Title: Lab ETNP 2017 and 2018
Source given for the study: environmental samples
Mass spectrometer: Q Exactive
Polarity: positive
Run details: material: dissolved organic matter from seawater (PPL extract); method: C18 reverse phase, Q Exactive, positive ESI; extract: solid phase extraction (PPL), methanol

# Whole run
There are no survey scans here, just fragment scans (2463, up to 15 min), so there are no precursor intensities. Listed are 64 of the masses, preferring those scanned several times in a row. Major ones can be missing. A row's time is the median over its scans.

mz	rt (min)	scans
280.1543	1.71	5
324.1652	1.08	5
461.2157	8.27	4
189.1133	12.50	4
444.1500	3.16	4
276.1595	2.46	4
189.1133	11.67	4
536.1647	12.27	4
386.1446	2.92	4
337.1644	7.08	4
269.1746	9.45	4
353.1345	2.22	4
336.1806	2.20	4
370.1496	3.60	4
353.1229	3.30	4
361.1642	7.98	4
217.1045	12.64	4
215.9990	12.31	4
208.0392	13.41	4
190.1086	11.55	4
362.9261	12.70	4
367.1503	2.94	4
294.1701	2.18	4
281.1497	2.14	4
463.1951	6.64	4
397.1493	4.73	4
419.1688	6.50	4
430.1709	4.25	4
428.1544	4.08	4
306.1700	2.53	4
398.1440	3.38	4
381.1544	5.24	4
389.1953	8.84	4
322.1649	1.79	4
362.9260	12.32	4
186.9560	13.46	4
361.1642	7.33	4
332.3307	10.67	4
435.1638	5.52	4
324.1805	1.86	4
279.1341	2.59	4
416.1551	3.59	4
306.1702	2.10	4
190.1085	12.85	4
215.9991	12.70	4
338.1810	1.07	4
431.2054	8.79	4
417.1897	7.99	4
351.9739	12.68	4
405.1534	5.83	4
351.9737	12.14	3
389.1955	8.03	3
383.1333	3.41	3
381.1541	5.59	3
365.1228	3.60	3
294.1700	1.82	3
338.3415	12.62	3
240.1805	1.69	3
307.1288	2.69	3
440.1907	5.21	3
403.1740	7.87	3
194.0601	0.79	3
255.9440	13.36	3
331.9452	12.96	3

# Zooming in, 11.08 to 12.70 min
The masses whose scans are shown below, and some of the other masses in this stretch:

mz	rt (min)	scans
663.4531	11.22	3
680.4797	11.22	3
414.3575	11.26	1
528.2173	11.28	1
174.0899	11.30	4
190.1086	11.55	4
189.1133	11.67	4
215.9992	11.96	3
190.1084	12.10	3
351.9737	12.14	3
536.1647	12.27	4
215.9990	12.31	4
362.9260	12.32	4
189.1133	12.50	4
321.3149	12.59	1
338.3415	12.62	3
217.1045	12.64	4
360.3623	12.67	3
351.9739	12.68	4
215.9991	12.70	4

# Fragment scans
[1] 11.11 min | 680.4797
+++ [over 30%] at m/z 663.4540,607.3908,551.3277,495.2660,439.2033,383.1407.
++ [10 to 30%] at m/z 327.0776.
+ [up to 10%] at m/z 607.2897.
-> [M+NH4]+ of C42H63O4P, probably Tris(2,4-di-tert-butylphenyl)phosphate, CC(C)(C)c1ccc(OP(=O)(Oc2ccc(C(C)(C)C)cc2C(C)(C)C)Oc2ccc(C(C)(C)C)cc2C(C)(C)C)c(C(C)(C)C)c1. Likely class: Organic phosphoric acids and derivatives.
Candidates for C42H63O4P [M+NH4]+, with the chance of each:
Tris(2,4-di-tert-butylphenyl)phosphate, CC(C)(C)c1ccc(OP(=O)(Oc2ccc(C(C)(C)C)cc2C(C)(C)C)Oc2ccc(C(C)(C)C)cc2C(C)(C)C)c(C(C)(C)C)c1: 84%
none of these: 16%
Fragment ions:
327.0776: C18H16O4P+
383.1407: C22H24O4P+
439.2033: C26H32O4P+
495.2660: C30H40O4P+
551.3277: C34H48O4P+
607.3908: C38H56O4P+
663.4540: C42H64O4P+

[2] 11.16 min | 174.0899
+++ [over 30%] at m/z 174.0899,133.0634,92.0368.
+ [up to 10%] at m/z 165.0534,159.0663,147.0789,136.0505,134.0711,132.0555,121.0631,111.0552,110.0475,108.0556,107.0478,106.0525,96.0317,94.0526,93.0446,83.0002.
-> Low-mass fragments fit 134.0711 C7H8N3+, 132.0555 C7H6N3+.

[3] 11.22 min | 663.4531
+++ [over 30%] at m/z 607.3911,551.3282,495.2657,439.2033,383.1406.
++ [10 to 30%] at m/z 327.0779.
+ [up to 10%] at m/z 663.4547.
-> Appears at about the same time as scan 1, and together they fit one molecule, C42H63O4P, as [M+NH4]+ there and [M+H]+ here. C42H63O4P, seen as [M+H]+. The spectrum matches Tris(2,4-di-tert-butylphenyl)phosphate, CC(C)(C)c1ccc(OP(=O)(Oc2ccc(C(C)(C)C)cc2C(C)(C)C)Oc2ccc(C(C)(C)C)cc2C(C)(C)C)c(C(C)(C)C)c1 (MSI level 2).
Fragment ions:
383.1406: C22H24O4P+
439.2033: C26H32O4P+
495.2657: C30H40O4P+
551.3282: C34H48O4P+
607.3911: C38H56O4P+
663.4547: precursor

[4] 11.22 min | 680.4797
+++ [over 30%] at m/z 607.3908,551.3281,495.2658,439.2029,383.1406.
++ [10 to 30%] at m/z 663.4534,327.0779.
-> [M+NH4]+ of C42H63O4P, probably Tris(2,4-di-tert-butylphenyl)phosphate, CC(C)(C)c1ccc(OP(=O)(Oc2ccc(C(C)(C)C)cc2C(C)(C)C)Oc2ccc(C(C)(C)C)cc2C(C)(C)C)c(C(C)(C)C)c1. Likely class: Organic phosphoric acids and derivatives.
Candidates for C42H63O4P [M+NH4]+, with the chance of each:
Tris(2,4-di-tert-butylphenyl)phosphate, CC(C)(C)c1ccc(OP(=O)(Oc2ccc(C(C)(C)C)cc2C(C)(C)C)Oc2ccc(C(C)(C)C)cc2C(C)(C)C)c(C(C)(C)C)c1: 84%
none of these: 16%
Fragment ions:
327.0779: C18H16O4P+
383.1406: C22H24O4P+
439.2029: C26H32O4P+
495.2658: C30H40O4P+
551.3281: C34H48O4P+
607.3908: C38H56O4P+
663.4534: C42H64O4P+

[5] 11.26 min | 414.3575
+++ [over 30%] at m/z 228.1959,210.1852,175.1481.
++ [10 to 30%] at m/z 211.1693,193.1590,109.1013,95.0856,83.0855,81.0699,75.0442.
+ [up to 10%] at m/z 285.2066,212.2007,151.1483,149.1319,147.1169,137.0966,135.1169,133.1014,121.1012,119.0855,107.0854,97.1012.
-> Tentative composition C24H48NO4+.
Fragment ions:
75.0442: C3H7O2+
81.0699: C6H9+
83.0855: C6H11+
95.0856: C7H11+
97.1012: C7H13+
107.0854: C8H11+
109.1013: C8H13+
119.0855: C9H11+
121.1012: C9H13+
133.1014: C10H13+
135.1169: C10H15+
137.0966: C9H13O+
147.1169: C11H15+
149.1319: C11H17+
151.1483: C11H19+
175.1481: C13H19+
193.1590: C13H21O+
210.1852: C13H24NO+
211.1693: C13H23O2+
212.2007: C13H26NO+
228.1959: C13H26NO2+
285.2066: C16H29O4+

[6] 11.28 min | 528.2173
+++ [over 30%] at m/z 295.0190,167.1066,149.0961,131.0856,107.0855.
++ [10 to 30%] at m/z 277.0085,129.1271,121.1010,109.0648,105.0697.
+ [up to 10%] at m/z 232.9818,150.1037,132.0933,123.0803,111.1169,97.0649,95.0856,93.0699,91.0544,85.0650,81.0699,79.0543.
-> Formula candidates: C25H39NO7PS+, score 0.11. Low-mass fragments fit 167.1066 C10H15O2+, 149.0961 C10H13O+, 131.0856 C10H11+, 129.1271 C8H17O+, 121.1010 C9H13+, 111.1169 C8H15+, 109.0648 C7H9O+, 107.0855 C8H11+, 105.0697 C8H9+, 91.0544 C7H7+, 79.0543 C6H7+.

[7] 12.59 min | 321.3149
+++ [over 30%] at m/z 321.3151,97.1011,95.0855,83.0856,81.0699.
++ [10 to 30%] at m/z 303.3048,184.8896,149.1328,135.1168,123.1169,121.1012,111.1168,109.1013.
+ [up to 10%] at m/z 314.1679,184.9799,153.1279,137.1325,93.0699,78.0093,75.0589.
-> Likely formula C22H42O2 ([M+H-H2O]+, ion C22H41O+). Likely class: Fatty Acyls.
Fragment ions:
81.0699: C6H9+
83.0856: C6H11+
93.0699: C7H9+
95.0855: C7H11+
97.1011: C7H13+
109.1013: C8H13+
111.1168: C8H15+
121.1012: C9H13+
123.1169: C9H15+
135.1168: C10H15+
137.1325: C10H17+
149.1328: C11H17+
153.1279: C10H17O+
303.3048: C22H39+
321.3151: precursor

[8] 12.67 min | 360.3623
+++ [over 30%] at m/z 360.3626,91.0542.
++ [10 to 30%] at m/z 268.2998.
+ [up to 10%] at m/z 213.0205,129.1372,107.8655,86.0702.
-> The ion is C25H46N+. Likely class: Benzene and substituted derivatives.
Fragment ions:
91.0542: C7H7+
268.2998: C18H38N+
360.3626: precursor

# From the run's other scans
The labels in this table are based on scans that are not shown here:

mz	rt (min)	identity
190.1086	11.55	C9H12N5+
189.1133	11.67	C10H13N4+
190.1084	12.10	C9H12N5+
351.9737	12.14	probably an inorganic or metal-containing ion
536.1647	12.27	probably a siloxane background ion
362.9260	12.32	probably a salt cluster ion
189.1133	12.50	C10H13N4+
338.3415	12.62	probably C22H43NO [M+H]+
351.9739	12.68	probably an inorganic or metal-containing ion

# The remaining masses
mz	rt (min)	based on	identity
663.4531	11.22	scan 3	putatively Tris(2,4-di-tert-butylphenyl)phosphate, C42H63O4P [M+H]+, usually a lab contaminant
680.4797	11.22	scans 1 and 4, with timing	probably [M+NH4]+ of the molecule that gives 663.4531 (putatively Tris(2,4-di-tert-butylphenyl)phosphate), usually a lab contaminant
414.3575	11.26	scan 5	tentatively C24H48NO4+
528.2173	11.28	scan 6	not assigned
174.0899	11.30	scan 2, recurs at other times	not assigned (perhaps background, or a peak's tail)
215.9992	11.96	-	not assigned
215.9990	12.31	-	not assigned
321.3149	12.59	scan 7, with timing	probably [M+H-NH3]+ of the molecule that gives 338.3415 (C22H43NO)
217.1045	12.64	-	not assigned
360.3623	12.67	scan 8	C25H46N+
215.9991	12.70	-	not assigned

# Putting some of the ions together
- At 11.22 min, 2 masses probably come from one molecule, putatively Tris(2,4-di-tert-butylphenyl)phosphate (C42H63O4P), usually a lab contaminant: 663.4531 [M+H]+ and 680.4797 [M+NH4]+.
- At 12.62 min, 2 masses probably come from one molecule, C22H43NO: 338.3415 [M+H]+ and 321.3149 [M+H-NH3]+.